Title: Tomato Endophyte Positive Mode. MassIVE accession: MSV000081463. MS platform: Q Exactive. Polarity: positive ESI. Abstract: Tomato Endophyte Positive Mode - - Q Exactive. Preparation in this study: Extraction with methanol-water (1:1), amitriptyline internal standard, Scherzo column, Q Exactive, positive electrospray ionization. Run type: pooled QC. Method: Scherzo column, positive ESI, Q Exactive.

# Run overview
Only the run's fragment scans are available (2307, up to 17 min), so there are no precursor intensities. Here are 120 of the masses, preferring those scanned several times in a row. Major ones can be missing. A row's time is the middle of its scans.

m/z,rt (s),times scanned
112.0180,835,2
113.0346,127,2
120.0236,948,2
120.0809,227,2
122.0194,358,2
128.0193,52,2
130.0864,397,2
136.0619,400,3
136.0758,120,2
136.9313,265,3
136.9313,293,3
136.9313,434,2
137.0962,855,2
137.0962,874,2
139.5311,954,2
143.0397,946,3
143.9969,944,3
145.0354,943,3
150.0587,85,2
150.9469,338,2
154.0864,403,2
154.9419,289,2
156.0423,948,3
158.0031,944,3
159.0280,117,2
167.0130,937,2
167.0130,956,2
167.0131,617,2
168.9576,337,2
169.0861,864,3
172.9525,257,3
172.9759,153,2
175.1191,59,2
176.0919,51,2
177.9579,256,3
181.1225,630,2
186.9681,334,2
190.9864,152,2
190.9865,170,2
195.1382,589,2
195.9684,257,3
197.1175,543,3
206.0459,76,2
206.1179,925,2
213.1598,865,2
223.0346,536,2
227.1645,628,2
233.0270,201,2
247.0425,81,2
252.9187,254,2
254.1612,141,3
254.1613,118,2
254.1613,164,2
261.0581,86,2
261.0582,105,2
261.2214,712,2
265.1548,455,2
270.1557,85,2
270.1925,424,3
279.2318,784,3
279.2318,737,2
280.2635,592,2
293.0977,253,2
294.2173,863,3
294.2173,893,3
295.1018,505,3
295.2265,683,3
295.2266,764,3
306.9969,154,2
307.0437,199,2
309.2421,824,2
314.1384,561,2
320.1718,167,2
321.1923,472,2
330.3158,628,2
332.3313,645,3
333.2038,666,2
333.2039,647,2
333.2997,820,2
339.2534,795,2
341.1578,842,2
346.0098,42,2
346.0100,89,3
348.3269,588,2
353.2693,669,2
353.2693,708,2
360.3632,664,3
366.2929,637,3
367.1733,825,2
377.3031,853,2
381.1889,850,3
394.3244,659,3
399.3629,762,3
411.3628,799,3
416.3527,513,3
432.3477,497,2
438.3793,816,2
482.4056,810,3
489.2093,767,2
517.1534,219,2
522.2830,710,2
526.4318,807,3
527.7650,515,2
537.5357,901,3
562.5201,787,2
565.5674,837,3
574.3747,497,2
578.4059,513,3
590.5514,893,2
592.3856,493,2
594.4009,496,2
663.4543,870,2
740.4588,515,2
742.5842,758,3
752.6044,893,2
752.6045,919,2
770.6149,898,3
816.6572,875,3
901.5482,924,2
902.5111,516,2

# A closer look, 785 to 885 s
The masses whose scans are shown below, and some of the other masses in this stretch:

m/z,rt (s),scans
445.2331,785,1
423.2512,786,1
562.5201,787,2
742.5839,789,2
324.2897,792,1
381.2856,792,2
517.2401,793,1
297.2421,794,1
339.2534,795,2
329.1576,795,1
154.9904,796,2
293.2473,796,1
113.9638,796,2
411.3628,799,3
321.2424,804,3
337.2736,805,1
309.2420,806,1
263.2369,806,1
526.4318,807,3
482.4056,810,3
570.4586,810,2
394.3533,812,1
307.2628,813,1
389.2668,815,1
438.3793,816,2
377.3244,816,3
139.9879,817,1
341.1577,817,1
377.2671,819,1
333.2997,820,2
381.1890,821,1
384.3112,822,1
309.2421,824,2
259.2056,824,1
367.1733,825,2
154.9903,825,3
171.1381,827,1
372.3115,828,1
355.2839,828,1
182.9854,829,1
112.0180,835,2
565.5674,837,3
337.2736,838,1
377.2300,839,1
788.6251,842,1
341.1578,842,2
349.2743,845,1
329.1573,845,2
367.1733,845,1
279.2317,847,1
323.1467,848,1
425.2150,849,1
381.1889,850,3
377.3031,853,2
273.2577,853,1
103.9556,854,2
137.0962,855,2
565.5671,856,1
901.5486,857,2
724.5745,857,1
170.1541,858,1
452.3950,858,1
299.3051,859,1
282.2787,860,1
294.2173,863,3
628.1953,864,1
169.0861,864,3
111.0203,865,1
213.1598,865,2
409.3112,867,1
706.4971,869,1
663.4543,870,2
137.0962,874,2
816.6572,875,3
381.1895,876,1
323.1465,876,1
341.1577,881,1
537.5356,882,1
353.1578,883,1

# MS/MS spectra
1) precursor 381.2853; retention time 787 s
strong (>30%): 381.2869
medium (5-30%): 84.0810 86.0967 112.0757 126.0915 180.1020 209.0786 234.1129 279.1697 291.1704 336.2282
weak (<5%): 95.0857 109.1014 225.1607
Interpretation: Neutral losses: C2H7N to 336.2282. By mass alone: 126.0915 C7H12NO+, 112.0757 C6H10NO+, 109.1014 C8H13+, 95.0857 C7H11+, 86.0967 C5H12N+, 84.0810 C5H10N+. Formula: undetermined. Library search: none.

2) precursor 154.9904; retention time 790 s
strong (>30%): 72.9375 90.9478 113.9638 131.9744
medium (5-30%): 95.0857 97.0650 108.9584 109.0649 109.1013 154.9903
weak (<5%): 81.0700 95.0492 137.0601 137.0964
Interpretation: Reads as inorganic or metal-containing ion. Confidence 0.80.

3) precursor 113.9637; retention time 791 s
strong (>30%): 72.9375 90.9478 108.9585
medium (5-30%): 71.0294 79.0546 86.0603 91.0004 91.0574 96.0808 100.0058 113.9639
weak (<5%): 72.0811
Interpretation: Reads as iron adduct ion (FeC2H4NO+). Confidence 0.97.

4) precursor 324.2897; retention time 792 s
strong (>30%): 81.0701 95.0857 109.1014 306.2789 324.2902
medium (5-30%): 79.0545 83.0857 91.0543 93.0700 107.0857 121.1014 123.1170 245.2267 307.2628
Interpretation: Likely formula C20H37NO2 ([M+H]+, ion C20H38NO2+). Confidence 0.97.
Peak formulas, by exact mass: 324.2902: C20H38NO2+ precursor; 307.2628: C20H35O2+ (loss of NH3); 306.2789: C20H36NO+ (loss of H2O); 245.2267: C18H29+; 123.1170: C9H15+; 121.1014: C9H13+; 109.1014: C8H13+; 107.0857: C8H11+; 95.0857: C7H11+; 93.0700: C7H9+; 91.0543: C7H7+; 83.0857: C6H11+; 81.0701: C6H9+; 79.0545: C6H7+

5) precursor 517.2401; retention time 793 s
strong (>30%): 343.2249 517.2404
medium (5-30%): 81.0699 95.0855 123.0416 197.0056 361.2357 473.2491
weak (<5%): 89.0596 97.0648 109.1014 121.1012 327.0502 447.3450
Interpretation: Likely formula C26H38O9 ([M+Na]+, ion C26H38NaO9+). Confidence 0.93.
Peak formulas, by exact mass: 517.2404: C26H38NaO9+ precursor; 361.2357: C20H34NaO4+; 343.2249: C20H32NaO3+; 197.0056: C6H6NaO6+; 123.0416: C5H8NaO2+; 95.0855: C7H11+; 81.0699: C6H9+

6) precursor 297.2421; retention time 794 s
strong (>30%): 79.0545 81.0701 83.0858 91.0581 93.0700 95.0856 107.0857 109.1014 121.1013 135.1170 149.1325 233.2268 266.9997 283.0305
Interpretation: Ion formula C18H33O3+; adduct and structure open. Confidence 1.00.
Peak formulas, by exact mass: 233.2268: C17H29+ (loss of CH2O2 + H2O); 149.1325: C11H17+; 135.1170: C10H15+; 121.1013: C9H13+; 109.1014: C8H13+; 107.0857: C8H11+; 95.0856: C7H11+; 93.0700: C7H9+; 83.0858: C6H11+; 81.0701: C6H9+; 79.0545: C6H7+

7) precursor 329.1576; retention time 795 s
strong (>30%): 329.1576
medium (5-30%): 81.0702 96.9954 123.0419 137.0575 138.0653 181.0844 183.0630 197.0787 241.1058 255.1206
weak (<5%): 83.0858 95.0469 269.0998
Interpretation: Likely formula C14H26O7 ([M+Na]+, ion C14H26NaO7+). This scan alone may not settle the call. Confidence 0.77.
Peak formulas, by exact mass: 329.1576: C14H26NaO7+ precursor; 269.0998: C11H18NaO6+ (loss of C3H8O); 255.1206: C11H20NaO5+ (loss of C3H6O2); 241.1058: C10H18NaO5+ (loss of C4H8O2); 197.0787: C8H14NaO4+; 183.0630: C7H12NaO4+; 181.0844: C8H14NaO3+; 137.0575: C6H10NaO2+; 123.0419: C5H8NaO2+; 95.0469: C4H8NaO+; 83.0858: C6H11+; 81.0702: C6H9+

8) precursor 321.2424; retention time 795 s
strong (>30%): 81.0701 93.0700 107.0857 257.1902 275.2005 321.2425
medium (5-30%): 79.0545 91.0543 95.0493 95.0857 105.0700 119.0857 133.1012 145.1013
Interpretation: A weak lead: FA 18:4;O ethyl ester, C20H32O3, [M+H]+. Confidence 0.69.
Peak formulas, by exact mass: 321.2425: C20H33O3+ precursor; 275.2005: C18H27O2+ (loss of C2H6O); 257.1902: C18H25O+; 145.1013: C11H13+; 133.1012: C10H13+; 119.0857: C9H11+; 107.0857: C8H11+; 105.0700: C8H9+; 95.0857: C7H11+; 95.0493: C6H7O+; 93.0700: C7H9+; 91.0543: C7H7+; 81.0701: C6H9+; 79.0545: C6H7+

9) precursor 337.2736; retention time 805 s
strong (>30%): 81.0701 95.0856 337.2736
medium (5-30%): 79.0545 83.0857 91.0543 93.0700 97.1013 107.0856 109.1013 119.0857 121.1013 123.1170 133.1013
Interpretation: A weak lead: MG 18:2, C21H38O4, [M+H-H2O]+. Confidence 0.58.
Peak formulas, by exact mass: 337.2736: C21H37O3+ precursor; 133.1013: C10H13+; 123.1170: C9H15+; 121.1013: C9H13+; 119.0857: C9H11+; 109.1013: C8H13+; 107.0856: C8H11+; 97.1013: C7H13+; 95.0856: C7H11+; 93.0700: C7H9+; 91.0543: C7H7+; 83.0857: C6H11+; 81.0701: C6H9+; 79.0545: C6H7+

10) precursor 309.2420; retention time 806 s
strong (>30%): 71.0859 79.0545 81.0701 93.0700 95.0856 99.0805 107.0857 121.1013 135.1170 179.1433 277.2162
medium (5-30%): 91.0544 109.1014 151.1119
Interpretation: A weak lead: FA 18:3;O methyl ester, C19H32O3, [M+H]+. Confidence 0.64.
Peak formulas, by exact mass: 277.2162: C18H29O2+ (loss of CH4O); 179.1433: C12H19O+; 151.1119: C10H15O+; 135.1170: C10H15+; 121.1013: C9H13+; 109.1014: C8H13+; 107.0857: C8H11+; 99.0805: C6H11O+; 95.0856: C7H11+; 93.0700: C7H9+; 91.0544: C7H7+; 81.0701: C6H9+; 79.0545: C6H7+; 71.0859: C5H11+

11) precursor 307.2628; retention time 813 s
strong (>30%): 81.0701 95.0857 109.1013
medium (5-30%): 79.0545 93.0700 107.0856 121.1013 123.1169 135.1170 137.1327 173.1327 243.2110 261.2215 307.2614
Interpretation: Likely formula C20H34O2 ([M+H]+, ion C20H35O2+). Confidence 0.97. Likely class: Fatty Acyls.
Peak formulas, by exact mass: 307.2614: C20H35O2+ precursor; 261.2215: C18H29O+ (loss of C2H6O); 243.2110: C18H27+; 137.1327: C10H17+; 135.1170: C10H15+; 123.1169: C9H15+; 121.1013: C9H13+; 109.1013: C8H13+; 107.0856: C8H11+; 95.0857: C7H11+; 93.0700: C7H9+; 81.0701: C6H9+; 79.0545: C6H7+

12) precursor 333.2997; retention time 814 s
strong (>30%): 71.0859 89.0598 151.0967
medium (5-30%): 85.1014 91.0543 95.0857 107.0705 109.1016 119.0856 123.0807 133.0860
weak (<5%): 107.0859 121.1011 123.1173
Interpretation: Tentatively 2-[2-(2-tridecoxyethoxy)ethoxy]ethanol, CCCCCCCCCCCCCOCCOCCOCCO or a related isomer (C19H40O4, [M+H]+). Confidence 0.58. Likely class: Organooxygen compounds.
Peak formulas, by exact mass: 151.0967: C6H15O4+; 123.0807: C8H11O+; 119.0856: C9H11+; 109.1016: C8H13+; 107.0705: C4H11O3+; 95.0857: C7H11+; 91.0543: C7H7+; 85.1014: C6H13+; 71.0859: C5H11+

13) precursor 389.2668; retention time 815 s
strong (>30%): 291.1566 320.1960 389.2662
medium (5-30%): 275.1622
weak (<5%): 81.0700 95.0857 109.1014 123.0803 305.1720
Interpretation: Likely formula C22H38O4 ([M+Na]+, ion C22H38NaO4+). Confidence 0.83.
Peak formulas, by exact mass: 389.2662: C22H38NaO4+ precursor; 291.1566: C15H24NaO4+ (loss of C7H14); 275.1622: C15H24NaO3+; 123.0803: C8H11O+

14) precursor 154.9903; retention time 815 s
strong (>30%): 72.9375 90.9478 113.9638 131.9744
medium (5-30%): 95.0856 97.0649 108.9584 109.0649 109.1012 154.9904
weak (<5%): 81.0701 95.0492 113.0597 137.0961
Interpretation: Reads as inorganic or metal-containing ion. Confidence 0.80.

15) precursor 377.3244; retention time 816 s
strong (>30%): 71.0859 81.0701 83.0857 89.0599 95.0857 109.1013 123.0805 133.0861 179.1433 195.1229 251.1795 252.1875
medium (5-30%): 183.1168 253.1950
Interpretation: Likely formula C21H44O5 ([M+H]+, ion C21H45O5+). This scan alone may not settle the call. Confidence 0.73.
Peak formulas, by exact mass: 195.1229: C8H19O5+; 179.1433: C12H19O+; 123.0805: C8H11O+; 109.1013: C8H13+; 95.0857: C7H11+; 83.0857: C6H11+; 81.0701: C6H9+; 71.0859: C5H11+
Ranked candidates for C21H44O5 [M+H]+: 2-[2-[2-(2-tridecoxyethoxy)ethoxy]ethoxy]ethanol, CCCCCCCCCCCCCOCCOCCOCCOCCO 0.43; other 0.57

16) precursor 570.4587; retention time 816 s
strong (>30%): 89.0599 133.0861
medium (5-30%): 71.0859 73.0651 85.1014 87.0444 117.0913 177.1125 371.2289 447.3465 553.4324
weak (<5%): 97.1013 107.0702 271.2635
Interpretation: Tentatively CCCCCCCCCCCCCOCCOCCOCCOCCOCCOCCOCCOCCO or a related isomer (C29H60O9, [M+NH4]+). Confidence 0.52. Likely class: Organooxygen compounds.
Peak formulas, by exact mass: 553.4324: C29H61O9+ (loss of NH3); 371.2289: C16H35O9+; 271.2635: C17H35O2+; 177.1125: C8H17O4+; 133.0861: C6H13O3+; 117.0913: C6H13O2+; 107.0702: C4H11O3+; 97.1013: C7H13+; 89.0599: C4H9O2+; 87.0444: C4H7O2+; 85.1014: C6H13+; 73.0651: C4H9O+; 71.0859: C5H11+
Ranked candidates for C29H60O9 [M+NH4]+: CCCCCCCCCCCCCOCCOCCOCCOCCOCCOCCOCCOCCO 0.41; CC(C)CCCCCCCCCCOCCOCCOCCOCCOCCOCCOCCOCCO 0.10; other 0.49

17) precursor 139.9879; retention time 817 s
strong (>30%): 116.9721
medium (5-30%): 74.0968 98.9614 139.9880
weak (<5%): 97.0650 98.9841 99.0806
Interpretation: Reads as inorganic or metal-containing ion. Confidence 0.80.

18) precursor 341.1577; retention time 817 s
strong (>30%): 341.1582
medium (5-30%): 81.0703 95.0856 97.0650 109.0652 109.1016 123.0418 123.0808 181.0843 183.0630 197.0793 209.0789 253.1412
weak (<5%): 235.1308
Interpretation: Tentative composition C15H26NaO7+. Confidence 0.60.
Peak formulas, by exact mass: 341.1582: C15H26NaO7+ precursor; 253.1412: C12H22NaO4+ (loss of C3H4O3); 235.1308: C12H20NaO3+; 209.0789: C9H14NaO4+; 197.0793: C8H14NaO4+; 183.0630: C7H12NaO4+; 181.0843: C8H14NaO3+; 123.0808: C8H11O+; 123.0418: C5H8NaO2+; 109.1016: C8H13+; 109.0652: C7H9O+; 97.0650: C6H9O+; 95.0856: C7H11+; 81.0703: C6H9+

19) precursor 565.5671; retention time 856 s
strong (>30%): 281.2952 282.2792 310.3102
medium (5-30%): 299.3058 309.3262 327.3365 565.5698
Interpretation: [M+H]+ of C36H72N2O2; probably N-[2-(hexadecanoylamino)ethyl]octadecanamide, CCCCCCCCCCCCCCCCCC(=O)NCCNC(=O)CCCCCCCCCCCCCCC or a near isomer. Confidence 0.73. Likely class: Fatty Acyls.
Peak formulas, by exact mass: 565.5698: C36H73N2O2+ precursor; 327.3365: C20H43N2O+; 310.3102: C20H40NO+; 309.3262: C20H41N2+; 299.3058: C18H39N2O+; 282.2792: C18H36NO+; 281.2952: C18H37N2+

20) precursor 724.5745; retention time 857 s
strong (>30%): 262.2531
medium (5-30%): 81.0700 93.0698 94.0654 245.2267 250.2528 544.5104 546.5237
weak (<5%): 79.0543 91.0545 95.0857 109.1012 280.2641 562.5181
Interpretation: Likely the lipid HexCer 36:3;O2 (C42H77NO8, [M+H]+). Confidence 0.72.
Peak formulas, by exact mass: 562.5181: C36H68NO3+; 546.5237: C36H68NO2+; 544.5104: C36H66NO2+; 280.2641: C18H34NO+; 262.2531: C18H32N+; 250.2528: C17H32N+; 245.2267: C18H29+; 94.0654: C6H8N+; 93.0698: C7H9+; 81.0700: C6H9+

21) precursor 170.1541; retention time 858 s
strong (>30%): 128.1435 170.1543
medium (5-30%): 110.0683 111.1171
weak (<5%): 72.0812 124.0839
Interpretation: Likely formula C10H19NO ([M+H]+, ion C10H20NO+). Confidence 0.88.
Peak formulas, by exact mass: 170.1543: C10H20NO+ precursor; 128.1435: C8H18N+ (loss of C2H2O); 111.1171: C8H15+ (loss of C2H5NO)
Ranked candidates for C10H19NO [M+H]+: N-oct-7-enylacetamide, C=CCCCCCCNC(C)=O 0.12; other 0.88

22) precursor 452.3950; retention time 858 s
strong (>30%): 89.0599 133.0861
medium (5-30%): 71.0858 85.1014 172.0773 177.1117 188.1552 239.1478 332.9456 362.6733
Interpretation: Tentatively CCCCCCCCCCCCCCOCCOCCOCCOCCOCCO or a related isomer (C24H50O6, [M+NH4]+). Confidence 0.64. Likely class: Organooxygen compounds.
Peak formulas, by exact mass: 85.1014: C6H13+; 71.0858: C5H11+

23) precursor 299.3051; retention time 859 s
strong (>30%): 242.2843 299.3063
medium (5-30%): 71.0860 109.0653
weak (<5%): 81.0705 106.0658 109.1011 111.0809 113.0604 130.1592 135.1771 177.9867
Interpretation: Likely formula C18H38N2O ([M+H]+, ion C18H39N2O+). Confidence 0.97. Likely class: Carboxylic acids and derivatives.
Peak formulas, by exact mass: 299.3063: C18H39N2O+ precursor; 242.2843: C16H36N+ (loss of C2H3NO); 130.1592: C8H20N+; 109.0653: C7H9O+; 71.0860: C5H11+
Ranked candidates for C18H38N2O [M+H]+: 2-amino-N,N-dioctylacetamide, CCCCCCCCN(CCCCCCCC)C(=O)CN 0.10; other 0.90

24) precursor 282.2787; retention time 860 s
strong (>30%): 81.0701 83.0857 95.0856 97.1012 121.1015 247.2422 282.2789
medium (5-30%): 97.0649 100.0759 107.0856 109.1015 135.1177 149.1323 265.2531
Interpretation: A weak lead: FA 18:1 amide, C18H35NO, [M+H]+. Confidence 0.51.
Peak formulas, by exact mass: 282.2789: C18H36NO+ precursor; 265.2531: C18H33O+ (loss of NH3); 247.2422: C18H31+ (loss of H2O + NH3); 149.1323: C11H17+; 135.1177: C10H15+; 121.1015: C9H13+; 109.1015: C8H13+; 107.0856: C8H11+; 100.0759: C5H10NO+; 97.1012: C7H13+; 97.0649: C6H9O+; 95.0856: C7H11+; 83.0857: C6H11+; 81.0701: C6H9+

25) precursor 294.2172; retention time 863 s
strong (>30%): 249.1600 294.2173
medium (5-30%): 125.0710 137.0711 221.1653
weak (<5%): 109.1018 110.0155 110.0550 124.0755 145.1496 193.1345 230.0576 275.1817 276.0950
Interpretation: Neutral losses: C2H7N to 249.1600. Ranked ion formulas (unconfirmed): C16H28N3O2+ 0.59. The first would be C16H27N3O2 as [M+H]+. Under C16H28N3O2+: fragment formulas: 249.1600 C14H21N2O2+, 221.1653 C13H21N2O+, 193.1345 C11H17N2O+, 137.0711 C7H9N2O+, 125.0710 C6H9N2O+. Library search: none.

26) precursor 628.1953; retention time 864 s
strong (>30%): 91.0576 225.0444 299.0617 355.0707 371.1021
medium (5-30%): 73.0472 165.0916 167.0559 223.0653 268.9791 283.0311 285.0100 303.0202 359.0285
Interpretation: Reads as siloxane background ion. Confidence 0.95.

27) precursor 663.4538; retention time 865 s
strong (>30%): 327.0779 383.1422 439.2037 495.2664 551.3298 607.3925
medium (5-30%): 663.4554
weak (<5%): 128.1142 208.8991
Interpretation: Neutral losses: C4H8 to 607.3925. Ranked ion formulas (unconfirmed): C42H64O4P+ 0.52. The first would be C42H63O4P as [M+H]+. Under C42H64O4P+: assigned ions: 607.3925 C38H56O4P+, 551.3298 C34H48O4P+, 495.2664 C30H40O4P+, 439.2037 C26H32O4P+, 383.1422 C22H24O4P+, 327.0779 C18H16O4P+. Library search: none.

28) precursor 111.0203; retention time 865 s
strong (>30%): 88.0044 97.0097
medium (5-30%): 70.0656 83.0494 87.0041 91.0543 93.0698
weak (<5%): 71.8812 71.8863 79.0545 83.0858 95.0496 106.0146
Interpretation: Formula: undetermined. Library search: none.

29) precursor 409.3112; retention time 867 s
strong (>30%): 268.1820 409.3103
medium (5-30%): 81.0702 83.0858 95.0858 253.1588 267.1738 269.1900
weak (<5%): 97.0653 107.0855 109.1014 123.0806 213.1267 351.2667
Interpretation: Tentative composition C28H41O2+. Confidence 0.78. Likely class: Steroids and steroid derivatives.
Peak formulas, by exact mass: 409.3103: C28H41O2+ precursor; 269.1900: C19H25O+; 268.1820: C19H24O+•; 267.1738: C19H23O+; 253.1588: C18H21O+; 123.0806: C8H11O+; 109.1014: C8H13+; 107.0855: C8H11+; 97.0653: C6H9O+; 95.0858: C7H11+; 83.0858: C6H11+; 81.0702: C6H9+
Ranked candidates for C28H40O2 [M+H]+: 25-hydroxyergosta-4,6,8(14),22-tetraen-3-one, CC(C=CC(C)C(C)(C)O)C1CCC2=C3C=CC4=CC(=O)CCC4(C)C3CCC21C 0.48; CC(C)C(C)C=CC(C)(O)C1CCC2=C3C=CC4=CC(=O)CCC4(C)C3CCC21C 0.05; other 0.47

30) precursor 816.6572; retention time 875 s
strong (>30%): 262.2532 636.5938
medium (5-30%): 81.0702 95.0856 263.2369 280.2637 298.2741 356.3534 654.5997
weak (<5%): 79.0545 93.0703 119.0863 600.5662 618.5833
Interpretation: A weak lead: HexCer 40:1;O4, C46H89NO10, [M+H]+. Confidence 0.66.
Peak formulas, by exact mass: 636.5938: C40H78NO4+; 618.5833: C40H76NO3+; 356.3534: C22H46NO2+; 298.2741: C18H36NO2+; 280.2637: C18H34NO+; 263.2369: C18H31O+; 262.2532: C18H32N+; 119.0863: C9H11+; 95.0856: C7H11+; 81.0702: C6H9+

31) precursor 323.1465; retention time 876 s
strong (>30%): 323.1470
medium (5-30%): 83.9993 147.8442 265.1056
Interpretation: Tentative composition C15H24NaO6+.

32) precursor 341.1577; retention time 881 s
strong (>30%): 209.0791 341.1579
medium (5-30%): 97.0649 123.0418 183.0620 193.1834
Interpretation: Tentative composition C15H26NaO7+. This ion alone may not settle the call. Confidence 0.73.
Peak formulas, by exact mass: 341.1579: C15H26NaO7+ precursor; 209.0791: C9H14NaO4+; 123.0418: C5H8NaO2+; 97.0649: C6H9O+

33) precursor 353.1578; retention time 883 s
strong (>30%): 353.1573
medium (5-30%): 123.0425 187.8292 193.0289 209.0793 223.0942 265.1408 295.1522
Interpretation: Likely formula C16H26O7 ([M+Na]+, ion C16H26NaO7+). This scan alone may not settle the call. Confidence 0.74.
Peak formulas, by exact mass: 353.1573: C16H26NaO7+ precursor; 295.1522: C14H24NaO5+ (loss of C2H2O2); 265.1408: C13H22NaO4+ (loss of C3H4O3); 223.0942: C10H16NaO4+; 209.0793: C9H14NaO4+; 123.0425: C5H8NaO2+

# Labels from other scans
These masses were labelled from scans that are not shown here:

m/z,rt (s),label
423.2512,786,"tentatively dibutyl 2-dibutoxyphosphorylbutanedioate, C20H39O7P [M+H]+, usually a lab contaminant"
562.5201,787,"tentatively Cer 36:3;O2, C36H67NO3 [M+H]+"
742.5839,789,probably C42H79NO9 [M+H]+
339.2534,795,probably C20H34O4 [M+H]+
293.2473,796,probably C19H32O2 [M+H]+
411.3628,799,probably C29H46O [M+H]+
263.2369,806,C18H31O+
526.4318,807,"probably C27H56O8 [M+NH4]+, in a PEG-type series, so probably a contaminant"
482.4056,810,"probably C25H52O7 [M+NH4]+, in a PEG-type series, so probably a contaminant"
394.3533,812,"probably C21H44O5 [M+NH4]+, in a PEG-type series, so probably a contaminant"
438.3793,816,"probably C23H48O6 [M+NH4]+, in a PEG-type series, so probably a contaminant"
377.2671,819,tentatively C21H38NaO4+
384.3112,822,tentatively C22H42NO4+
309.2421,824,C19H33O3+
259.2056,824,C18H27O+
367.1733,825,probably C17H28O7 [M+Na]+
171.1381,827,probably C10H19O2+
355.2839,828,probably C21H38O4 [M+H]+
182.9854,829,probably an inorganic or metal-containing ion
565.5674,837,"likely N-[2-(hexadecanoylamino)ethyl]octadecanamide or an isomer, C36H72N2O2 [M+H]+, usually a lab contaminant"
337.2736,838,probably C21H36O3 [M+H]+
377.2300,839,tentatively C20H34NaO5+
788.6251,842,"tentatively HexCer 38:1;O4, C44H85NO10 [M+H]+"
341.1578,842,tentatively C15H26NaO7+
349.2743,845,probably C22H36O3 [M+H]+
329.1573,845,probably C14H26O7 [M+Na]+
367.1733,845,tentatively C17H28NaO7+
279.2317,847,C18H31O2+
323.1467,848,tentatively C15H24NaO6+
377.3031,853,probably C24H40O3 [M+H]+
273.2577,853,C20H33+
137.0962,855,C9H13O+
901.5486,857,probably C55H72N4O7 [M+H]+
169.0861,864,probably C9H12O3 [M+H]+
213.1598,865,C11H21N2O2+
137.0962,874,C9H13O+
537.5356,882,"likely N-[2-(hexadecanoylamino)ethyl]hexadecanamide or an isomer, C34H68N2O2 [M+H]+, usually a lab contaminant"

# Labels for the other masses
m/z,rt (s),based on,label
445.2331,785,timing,"probably [M+Na]+ of the molecule that gives 423.2512 (tentatively dibutyl 2-dibutoxyphosphorylbutanedioate), usually a lab contaminant"
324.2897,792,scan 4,probably C20H37NO2 [M+H]+
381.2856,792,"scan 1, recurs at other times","unknown (perhaps background, or a peak's tail)"
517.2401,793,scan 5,probably C26H38O9 [M+Na]+
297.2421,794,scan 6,C18H33O3+
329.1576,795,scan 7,probably C14H26O7 [M+Na]+
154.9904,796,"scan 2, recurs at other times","probably an inorganic or metal-containing ion (perhaps background, or a peak's tail)"
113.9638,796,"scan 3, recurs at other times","probably an iron adduct ion (perhaps background, or a peak's tail)"
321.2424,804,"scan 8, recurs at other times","tentatively FA 18:4;O ethyl ester, C20H32O3 [M+H]+ (perhaps background, or a peak's tail)"
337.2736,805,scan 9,"tentatively MG 18:2, C21H38O4 [M+H-H2O]+"
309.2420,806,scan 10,"tentatively FA 18:3;O methyl ester, C19H32O3 [M+H]+"
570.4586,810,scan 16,"tentatively CCCCCCCCCCCCCOCCOCCOCCOCCOCCOCCOCCOCCO or an isomer, C29H60O9 [M+NH4]+, usually a lab contaminant"
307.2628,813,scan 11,probably C20H34O2 [M+H]+
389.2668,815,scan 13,probably C22H38O4 [M+Na]+
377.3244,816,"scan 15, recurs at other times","probably C21H44O5 [M+H]+ (perhaps background, or a peak's tail)"
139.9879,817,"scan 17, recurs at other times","probably an inorganic or metal-containing ion (perhaps background, or a peak's tail)"
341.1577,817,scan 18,tentatively C15H26NaO7+
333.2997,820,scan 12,"tentatively 2-[2-(2-tridecoxyethoxy)ethoxy]ethanol or an isomer, C19H40O4 [M+H]+, usually a lab contaminant"
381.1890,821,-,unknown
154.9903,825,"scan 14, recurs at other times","probably an inorganic or metal-containing ion (perhaps background, or a peak's tail)"
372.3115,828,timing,probably [M+NH4]+ of the molecule that gives 355.2839 (C21H38O4)
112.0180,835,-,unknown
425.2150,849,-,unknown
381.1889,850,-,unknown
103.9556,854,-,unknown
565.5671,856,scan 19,"likely N-[2-(hexadecanoylamino)ethyl]octadecanamide or an isomer, C36H72N2O2 [M+H]+, usually a lab contaminant"
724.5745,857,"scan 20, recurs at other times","likely HexCer 36:3;O2, C42H77NO8 [M+H]+ (perhaps background, or a peak's tail)"
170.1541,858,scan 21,probably C10H19NO [M+H]+
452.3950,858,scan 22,"tentatively CCCCCCCCCCCCCCOCCOCCOCCOCCOCCO or an isomer, C24H50O6 [M+NH4]+, usually a lab contaminant"
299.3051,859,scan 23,probably C18H38N2O [M+H]+
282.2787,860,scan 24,"tentatively FA 18:1 amide, C18H35NO [M+H]+, usually a lab contaminant"
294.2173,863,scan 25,unknown
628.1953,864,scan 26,probably a siloxane background ion
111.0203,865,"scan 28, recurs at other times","unknown (perhaps background, or a peak's tail)"
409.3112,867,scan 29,tentatively C28H41O2+
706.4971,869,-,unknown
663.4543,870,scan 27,unknown
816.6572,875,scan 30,"tentatively HexCer 40:1;O4, C46H89NO10 [M+H]+"
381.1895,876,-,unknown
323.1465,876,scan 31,tentatively C15H24NaO6+
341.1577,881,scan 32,tentatively C15H26NaO7+
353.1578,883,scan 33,probably C16H26O7 [M+Na]+

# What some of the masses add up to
- At 786 s, 2 masses probably come from one molecule, tentatively dibutyl 2-dibutoxyphosphorylbutanedioate (C20H39O7P), usually a lab contaminant: 423.2512 [M+H]+ and 445.2331 [M+Na]+.
- At 828 s, 2 masses probably come from one molecule, C21H38O4: 355.2839 [M+H]+ and 372.3115 [M+NH4]+.